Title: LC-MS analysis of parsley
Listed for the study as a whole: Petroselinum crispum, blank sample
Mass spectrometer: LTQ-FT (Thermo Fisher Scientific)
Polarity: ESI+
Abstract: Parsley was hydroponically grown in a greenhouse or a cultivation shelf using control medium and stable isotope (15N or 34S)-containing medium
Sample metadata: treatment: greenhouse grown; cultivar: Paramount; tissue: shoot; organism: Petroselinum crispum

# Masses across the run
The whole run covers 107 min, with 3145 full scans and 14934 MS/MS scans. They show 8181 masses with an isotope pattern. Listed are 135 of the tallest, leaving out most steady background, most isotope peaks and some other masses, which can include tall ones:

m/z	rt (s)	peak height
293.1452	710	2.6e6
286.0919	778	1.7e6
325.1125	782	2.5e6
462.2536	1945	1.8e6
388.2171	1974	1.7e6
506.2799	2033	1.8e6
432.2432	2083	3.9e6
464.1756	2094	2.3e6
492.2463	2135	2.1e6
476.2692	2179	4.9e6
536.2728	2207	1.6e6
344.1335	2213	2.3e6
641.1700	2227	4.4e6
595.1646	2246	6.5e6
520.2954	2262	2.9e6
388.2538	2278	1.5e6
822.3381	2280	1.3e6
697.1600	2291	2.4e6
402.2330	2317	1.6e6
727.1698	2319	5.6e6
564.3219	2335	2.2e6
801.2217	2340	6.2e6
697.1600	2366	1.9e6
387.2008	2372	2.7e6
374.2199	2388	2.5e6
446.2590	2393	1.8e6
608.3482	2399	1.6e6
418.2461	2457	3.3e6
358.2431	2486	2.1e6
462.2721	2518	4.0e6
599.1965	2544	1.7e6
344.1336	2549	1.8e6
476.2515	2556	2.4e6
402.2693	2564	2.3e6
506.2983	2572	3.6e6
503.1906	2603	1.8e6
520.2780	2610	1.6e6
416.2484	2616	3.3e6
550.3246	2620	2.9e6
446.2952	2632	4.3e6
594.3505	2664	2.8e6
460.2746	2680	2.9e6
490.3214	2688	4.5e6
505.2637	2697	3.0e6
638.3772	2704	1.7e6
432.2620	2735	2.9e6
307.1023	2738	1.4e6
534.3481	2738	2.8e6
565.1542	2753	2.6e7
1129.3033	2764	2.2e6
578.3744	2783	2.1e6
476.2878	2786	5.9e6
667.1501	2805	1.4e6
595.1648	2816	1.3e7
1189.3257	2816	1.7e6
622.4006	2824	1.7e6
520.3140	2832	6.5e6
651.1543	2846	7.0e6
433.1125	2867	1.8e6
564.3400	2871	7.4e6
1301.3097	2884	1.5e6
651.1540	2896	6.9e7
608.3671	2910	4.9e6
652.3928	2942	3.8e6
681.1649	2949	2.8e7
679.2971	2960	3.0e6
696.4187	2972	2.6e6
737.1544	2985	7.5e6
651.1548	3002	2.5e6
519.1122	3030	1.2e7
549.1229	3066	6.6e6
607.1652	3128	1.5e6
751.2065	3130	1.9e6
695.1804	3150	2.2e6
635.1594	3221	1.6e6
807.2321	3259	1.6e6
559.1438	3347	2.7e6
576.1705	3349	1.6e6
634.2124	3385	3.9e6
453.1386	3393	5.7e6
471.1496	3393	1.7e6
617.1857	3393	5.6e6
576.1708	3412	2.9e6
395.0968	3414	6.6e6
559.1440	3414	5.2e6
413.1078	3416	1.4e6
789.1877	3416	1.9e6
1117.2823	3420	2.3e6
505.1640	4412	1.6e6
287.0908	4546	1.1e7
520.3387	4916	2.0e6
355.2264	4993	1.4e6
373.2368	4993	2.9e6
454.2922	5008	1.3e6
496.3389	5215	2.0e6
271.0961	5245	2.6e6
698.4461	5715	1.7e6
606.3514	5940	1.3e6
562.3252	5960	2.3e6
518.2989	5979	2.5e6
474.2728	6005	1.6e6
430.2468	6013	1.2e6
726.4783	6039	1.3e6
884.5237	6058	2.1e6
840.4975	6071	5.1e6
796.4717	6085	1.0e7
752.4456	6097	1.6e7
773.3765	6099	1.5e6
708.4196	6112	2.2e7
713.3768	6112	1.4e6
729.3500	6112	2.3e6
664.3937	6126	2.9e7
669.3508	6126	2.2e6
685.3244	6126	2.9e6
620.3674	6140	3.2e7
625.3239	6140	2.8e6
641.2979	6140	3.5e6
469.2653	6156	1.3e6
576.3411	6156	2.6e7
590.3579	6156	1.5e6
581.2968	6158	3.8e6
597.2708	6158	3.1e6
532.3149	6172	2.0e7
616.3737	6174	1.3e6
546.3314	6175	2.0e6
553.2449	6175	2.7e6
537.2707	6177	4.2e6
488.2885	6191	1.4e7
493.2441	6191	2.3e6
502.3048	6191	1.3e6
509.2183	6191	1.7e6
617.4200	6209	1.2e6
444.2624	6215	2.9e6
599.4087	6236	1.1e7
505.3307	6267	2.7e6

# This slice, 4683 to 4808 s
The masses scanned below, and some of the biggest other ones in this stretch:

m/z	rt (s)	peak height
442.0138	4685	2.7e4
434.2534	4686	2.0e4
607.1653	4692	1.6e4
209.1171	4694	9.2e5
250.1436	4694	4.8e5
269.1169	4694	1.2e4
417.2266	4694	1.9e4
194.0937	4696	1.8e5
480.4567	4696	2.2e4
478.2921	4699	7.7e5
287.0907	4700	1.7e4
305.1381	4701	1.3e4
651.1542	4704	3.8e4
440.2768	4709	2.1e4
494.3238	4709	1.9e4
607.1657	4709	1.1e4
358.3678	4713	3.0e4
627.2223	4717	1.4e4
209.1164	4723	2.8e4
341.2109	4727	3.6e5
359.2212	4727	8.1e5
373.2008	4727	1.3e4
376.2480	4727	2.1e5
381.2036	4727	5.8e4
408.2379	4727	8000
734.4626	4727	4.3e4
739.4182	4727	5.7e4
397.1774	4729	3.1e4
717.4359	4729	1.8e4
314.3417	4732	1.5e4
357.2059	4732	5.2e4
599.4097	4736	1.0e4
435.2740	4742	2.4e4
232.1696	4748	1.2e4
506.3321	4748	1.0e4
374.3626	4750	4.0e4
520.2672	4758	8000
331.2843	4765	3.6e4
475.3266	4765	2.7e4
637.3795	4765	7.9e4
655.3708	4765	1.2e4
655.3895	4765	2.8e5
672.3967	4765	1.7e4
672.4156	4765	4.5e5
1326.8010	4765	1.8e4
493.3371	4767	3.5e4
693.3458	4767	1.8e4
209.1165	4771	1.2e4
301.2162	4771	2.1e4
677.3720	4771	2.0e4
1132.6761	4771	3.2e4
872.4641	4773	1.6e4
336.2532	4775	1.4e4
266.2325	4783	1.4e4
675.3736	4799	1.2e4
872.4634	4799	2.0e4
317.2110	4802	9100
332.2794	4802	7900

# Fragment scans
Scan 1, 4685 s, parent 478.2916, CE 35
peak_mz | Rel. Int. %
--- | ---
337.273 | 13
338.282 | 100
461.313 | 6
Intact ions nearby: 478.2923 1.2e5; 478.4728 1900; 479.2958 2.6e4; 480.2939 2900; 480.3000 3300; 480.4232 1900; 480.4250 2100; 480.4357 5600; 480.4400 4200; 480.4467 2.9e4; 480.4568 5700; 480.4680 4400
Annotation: Probably LPE 18:2, C23H44NO7P, as [M+H]+. Confidence 0.72.
Annotated peaks: 337.273 C21H37O3+; 338.282 C17H41NO3P+

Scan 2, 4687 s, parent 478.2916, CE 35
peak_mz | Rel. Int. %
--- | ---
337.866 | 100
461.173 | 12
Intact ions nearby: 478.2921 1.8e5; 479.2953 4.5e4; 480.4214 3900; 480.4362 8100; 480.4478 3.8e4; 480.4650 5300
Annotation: Best ion formula, uncertain: C23H45NO7P+. A better scan would help confirm this. Much of the strong signal is not assigned to this ion.

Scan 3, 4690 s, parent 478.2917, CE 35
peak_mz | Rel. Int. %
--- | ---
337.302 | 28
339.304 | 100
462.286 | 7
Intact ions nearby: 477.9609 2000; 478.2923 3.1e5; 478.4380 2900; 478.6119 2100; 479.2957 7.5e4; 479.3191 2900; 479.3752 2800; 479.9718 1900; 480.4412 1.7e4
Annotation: Tentatively the lipid LPE 18:2 (C23H44NO7P, [M+H]+). A better scan would help confirm this. Confidence 0.67.

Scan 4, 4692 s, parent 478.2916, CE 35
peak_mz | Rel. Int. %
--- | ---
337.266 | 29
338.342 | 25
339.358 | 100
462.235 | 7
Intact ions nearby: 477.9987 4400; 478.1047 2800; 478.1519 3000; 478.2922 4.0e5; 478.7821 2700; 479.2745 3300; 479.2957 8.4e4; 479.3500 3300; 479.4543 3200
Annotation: Best ion formula, uncertain: C23H45NO7P+. A better scan would help confirm this. Much of the strong signal is not assigned to this ion.

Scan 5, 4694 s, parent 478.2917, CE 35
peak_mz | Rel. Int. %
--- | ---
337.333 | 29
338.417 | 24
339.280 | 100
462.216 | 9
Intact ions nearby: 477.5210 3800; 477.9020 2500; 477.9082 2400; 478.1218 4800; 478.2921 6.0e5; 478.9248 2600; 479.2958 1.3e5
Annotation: Tentatively the lipid LPE 18:2 (C23H44NO7P, [M+H]+). A better scan would help confirm this. Confidence 0.67.

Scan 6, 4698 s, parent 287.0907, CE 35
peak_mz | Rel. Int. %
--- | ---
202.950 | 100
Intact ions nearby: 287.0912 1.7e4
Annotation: The ion is C16H15O5+. A better scan would help confirm this. Much of the strong signal is not assigned to this ion.

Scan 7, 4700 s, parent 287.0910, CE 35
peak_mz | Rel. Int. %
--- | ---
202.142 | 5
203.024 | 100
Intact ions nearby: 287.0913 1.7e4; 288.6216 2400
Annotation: The ion is C16H15O5+. A better scan would help confirm this. Much of the strong signal is not assigned to this ion.

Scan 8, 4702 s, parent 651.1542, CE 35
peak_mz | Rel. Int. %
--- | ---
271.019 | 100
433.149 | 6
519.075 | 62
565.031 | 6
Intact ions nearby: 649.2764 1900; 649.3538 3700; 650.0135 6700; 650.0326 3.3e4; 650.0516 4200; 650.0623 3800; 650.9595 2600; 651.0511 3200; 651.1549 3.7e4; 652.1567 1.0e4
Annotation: The ion is C29H31O17+. A better scan would help confirm this. Much of the strong signal is not assigned to this ion.

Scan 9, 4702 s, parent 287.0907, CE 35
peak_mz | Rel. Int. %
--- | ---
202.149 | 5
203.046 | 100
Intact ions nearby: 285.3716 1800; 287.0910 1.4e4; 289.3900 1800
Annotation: The ion is C16H15O5+. A better scan would help confirm this. Much of the strong signal is not assigned to this ion.

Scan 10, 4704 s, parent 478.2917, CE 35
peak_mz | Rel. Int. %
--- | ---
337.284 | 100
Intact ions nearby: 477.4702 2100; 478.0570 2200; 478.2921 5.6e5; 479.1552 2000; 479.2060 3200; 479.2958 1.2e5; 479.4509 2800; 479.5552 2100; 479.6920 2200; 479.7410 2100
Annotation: The ion is C23H45NO7P+. A better scan would help confirm this.

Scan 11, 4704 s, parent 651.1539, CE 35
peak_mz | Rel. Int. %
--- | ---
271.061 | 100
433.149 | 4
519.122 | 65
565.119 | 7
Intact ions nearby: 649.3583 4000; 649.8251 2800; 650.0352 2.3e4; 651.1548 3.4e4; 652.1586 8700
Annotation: The ion is C29H31O17+. A better scan would help confirm this. Confidence 0.98.
Annotated peaks: 271.061 C15H11O5+; 433.149 C22H25O9+; 565.119 C25H25O15+ loss of C4H6O2

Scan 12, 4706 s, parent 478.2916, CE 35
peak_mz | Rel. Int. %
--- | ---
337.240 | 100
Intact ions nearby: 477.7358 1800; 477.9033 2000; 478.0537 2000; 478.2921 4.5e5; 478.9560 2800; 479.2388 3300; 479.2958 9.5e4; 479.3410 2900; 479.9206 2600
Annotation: The ion is C23H45NO7P+. A better scan would help confirm this.

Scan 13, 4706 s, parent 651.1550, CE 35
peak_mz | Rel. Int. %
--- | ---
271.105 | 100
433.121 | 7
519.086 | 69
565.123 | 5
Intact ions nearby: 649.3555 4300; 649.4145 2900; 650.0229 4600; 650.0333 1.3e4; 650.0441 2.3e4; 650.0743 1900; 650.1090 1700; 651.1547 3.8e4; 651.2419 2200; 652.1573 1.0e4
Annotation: The ion is C29H31O17+. A better scan would help confirm this.

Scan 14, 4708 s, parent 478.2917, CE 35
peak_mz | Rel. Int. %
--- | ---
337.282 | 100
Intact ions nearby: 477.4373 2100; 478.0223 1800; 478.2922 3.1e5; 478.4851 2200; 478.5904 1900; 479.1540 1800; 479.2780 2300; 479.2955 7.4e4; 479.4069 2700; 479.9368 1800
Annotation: The ion is C23H45NO7P+. A better scan would help confirm this.

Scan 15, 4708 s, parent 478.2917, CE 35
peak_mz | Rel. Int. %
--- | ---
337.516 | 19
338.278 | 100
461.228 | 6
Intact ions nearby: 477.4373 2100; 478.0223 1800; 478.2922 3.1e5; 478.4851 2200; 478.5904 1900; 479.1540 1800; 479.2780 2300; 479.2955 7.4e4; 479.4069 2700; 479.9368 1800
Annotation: The ion is C23H45NO7P+. A better scan would help confirm this.

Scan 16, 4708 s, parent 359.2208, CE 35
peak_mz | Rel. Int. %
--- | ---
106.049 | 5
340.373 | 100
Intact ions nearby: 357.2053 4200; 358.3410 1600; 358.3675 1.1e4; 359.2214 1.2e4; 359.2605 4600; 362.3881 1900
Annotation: The ion is C22H31O4+. A better scan would help confirm this. Much of the strong signal is not assigned to this ion.

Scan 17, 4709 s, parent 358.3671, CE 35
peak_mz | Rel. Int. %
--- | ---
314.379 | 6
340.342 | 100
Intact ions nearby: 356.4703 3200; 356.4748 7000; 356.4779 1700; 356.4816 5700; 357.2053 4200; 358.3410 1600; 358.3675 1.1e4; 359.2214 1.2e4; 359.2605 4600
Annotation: Best ion formula, uncertain: C22H48NO2+. A better scan would help confirm this. Much of the strong signal is not assigned to this ion.

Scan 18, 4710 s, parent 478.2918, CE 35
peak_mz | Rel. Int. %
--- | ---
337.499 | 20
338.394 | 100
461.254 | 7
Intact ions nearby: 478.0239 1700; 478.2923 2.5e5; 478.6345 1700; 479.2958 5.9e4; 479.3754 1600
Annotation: The ion is C23H45NO7P+. A better scan would help confirm this. Much of the strong signal is not assigned to this ion.

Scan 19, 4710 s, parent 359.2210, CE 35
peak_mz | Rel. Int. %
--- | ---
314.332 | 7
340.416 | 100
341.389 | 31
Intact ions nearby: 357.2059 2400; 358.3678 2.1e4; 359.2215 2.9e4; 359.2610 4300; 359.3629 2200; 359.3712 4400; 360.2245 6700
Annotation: The ion is C22H31O4+. A better scan would help confirm this. Much of the strong signal is not assigned to this ion.

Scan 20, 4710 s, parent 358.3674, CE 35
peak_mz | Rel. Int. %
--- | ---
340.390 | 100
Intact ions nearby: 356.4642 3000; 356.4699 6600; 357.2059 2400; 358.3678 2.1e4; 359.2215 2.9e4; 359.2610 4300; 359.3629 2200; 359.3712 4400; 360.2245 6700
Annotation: Best ion formula, uncertain: C22H48NO2+. Much of the strong signal is not assigned to this ion.

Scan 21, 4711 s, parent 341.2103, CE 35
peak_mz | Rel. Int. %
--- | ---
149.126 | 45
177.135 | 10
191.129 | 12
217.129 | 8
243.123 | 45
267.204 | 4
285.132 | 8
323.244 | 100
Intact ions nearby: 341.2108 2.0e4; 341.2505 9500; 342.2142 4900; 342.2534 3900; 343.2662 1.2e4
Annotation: The ion is C22H29O3+. A better scan would help confirm this. Much of the strong signal is not assigned to this ion.

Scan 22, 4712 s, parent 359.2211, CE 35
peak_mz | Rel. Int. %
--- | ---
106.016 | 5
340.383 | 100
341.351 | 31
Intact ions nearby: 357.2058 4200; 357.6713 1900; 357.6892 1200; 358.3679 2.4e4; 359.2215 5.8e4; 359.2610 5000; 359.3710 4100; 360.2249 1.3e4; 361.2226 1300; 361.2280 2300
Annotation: The ion is C22H31O4+. A better scan would help confirm this. Much of the strong signal is not assigned to this ion.

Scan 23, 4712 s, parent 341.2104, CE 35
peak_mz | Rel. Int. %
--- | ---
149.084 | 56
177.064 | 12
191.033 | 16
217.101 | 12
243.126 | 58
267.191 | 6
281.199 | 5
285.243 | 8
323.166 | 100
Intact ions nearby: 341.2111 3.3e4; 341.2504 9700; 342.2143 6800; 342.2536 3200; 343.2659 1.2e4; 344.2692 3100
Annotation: The ion is C22H29O3+. A better scan would help confirm this. Much of the strong signal is not assigned to this ion.

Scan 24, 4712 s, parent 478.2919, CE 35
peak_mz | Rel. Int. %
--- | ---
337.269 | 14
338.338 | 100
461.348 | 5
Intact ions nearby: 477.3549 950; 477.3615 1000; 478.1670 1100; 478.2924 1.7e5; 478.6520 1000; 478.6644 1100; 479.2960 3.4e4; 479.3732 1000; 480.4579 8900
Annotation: Best ion formula, uncertain: C23H45NO7P+.

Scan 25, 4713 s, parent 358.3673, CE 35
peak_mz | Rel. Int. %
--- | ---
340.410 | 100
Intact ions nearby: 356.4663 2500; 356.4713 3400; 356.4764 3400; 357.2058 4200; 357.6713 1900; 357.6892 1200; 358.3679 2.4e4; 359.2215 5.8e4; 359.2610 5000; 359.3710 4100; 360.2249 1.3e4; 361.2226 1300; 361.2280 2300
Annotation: Best ion formula, uncertain: C22H48NO2+. A better scan would help confirm this. Much of the strong signal is not assigned to this ion.

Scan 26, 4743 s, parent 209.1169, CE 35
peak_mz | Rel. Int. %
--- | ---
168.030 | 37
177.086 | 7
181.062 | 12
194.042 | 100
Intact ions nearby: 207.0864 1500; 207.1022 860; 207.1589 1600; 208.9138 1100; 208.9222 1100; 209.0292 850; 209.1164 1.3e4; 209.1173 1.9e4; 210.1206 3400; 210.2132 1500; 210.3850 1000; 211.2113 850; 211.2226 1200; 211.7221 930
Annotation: The ion is C12H17O3+. A better scan would help confirm this. Much of the strong signal is not assigned to this ion.

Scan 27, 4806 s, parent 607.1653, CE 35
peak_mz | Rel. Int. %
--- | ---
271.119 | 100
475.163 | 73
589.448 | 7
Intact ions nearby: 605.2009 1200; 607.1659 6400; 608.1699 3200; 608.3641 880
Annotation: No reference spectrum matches. Ranked ion formulas (unconfirmed): C29H35O10S2+, score 0.09.

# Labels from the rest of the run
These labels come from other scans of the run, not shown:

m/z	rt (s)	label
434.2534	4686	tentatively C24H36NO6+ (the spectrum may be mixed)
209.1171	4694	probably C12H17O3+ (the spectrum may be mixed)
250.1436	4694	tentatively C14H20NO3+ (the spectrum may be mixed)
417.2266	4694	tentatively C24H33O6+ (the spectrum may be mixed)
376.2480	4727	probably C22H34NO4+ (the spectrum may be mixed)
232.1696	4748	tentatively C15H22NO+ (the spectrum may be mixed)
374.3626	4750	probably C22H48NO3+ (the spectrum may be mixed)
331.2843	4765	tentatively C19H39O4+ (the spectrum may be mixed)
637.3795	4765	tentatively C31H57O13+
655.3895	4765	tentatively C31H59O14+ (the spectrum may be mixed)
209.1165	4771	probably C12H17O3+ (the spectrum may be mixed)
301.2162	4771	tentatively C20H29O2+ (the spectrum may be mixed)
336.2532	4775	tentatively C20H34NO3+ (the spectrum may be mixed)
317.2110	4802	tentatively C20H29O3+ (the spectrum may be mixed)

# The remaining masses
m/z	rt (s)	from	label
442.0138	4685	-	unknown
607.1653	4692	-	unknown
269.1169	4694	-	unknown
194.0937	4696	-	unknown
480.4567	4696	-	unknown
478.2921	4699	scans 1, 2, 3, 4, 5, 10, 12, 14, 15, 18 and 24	likely LPE 18:2, C23H44NO7P [M+H]+
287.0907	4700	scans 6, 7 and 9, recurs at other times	probably C16H15O5+ (the spectrum may be mixed) (perhaps background, or a peak's tail)
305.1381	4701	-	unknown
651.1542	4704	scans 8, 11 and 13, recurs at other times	probably C29H31O17+ (the spectrum may be mixed) (perhaps background, or a peak's tail)
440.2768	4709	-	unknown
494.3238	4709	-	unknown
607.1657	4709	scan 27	unknown
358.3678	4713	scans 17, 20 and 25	tentatively C22H48NO2+ (the spectrum may be mixed)
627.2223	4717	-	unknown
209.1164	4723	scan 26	probably C12H17O3+ (the spectrum may be mixed)
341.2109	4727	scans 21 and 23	probably C22H29O3+ (the spectrum may be mixed)
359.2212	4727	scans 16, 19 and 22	probably C22H31O4+ (the spectrum may be mixed), which with 381.2036, 397.1774, 717.4359, 739.4182 and 734.4626 fits [M+H]+ of C22H30O4
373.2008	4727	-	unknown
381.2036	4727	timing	probably [M+Na]+ of the molecule that gives 359.2212 (C22H30O4)
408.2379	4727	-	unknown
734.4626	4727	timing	probably [2M+NH4]+ of the molecule that gives 359.2212 (C22H30O4)
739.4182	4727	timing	probably [2M+Na]+ of the molecule that gives 359.2212 (C22H30O4)
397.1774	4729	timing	probably [M+K]+ of the molecule that gives 359.2212 (C22H30O4)
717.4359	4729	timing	probably [2M+H]+ of the molecule that gives 359.2212 (C22H30O4)
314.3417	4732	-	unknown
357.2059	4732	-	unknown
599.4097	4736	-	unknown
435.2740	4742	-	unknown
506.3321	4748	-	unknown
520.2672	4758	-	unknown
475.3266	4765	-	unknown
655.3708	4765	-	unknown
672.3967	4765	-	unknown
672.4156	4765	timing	probably [M+NH4]+ of the molecule that gives 655.3895 (tentatively C31H58O14)
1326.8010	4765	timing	probably [2M+NH4]+ of the molecule that gives 655.3895 (tentatively C31H58O14)
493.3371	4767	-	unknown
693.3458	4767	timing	probably [M+K]+ of the molecule that gives 655.3895 (tentatively C31H58O14)
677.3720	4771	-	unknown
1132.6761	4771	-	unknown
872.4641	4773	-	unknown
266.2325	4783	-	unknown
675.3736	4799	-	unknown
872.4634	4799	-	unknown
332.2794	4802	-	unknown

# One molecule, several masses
- At 4727 s, 6 masses probably come from one molecule, C22H30O4: 359.2212 [M+H]+, 381.2036 [M+Na]+, 397.1774 [M+K]+, 717.4359 [2M+H]+, 739.4182 [2M+Na]+ and 734.4626 [2M+NH4]+.
- At 4765 s, 4 masses probably come from one molecule, C31H58O14: 655.3895 [M+H]+, 672.4156 [M+NH4]+, 693.3458 [M+K]+ and 1326.8010 [2M+NH4]+.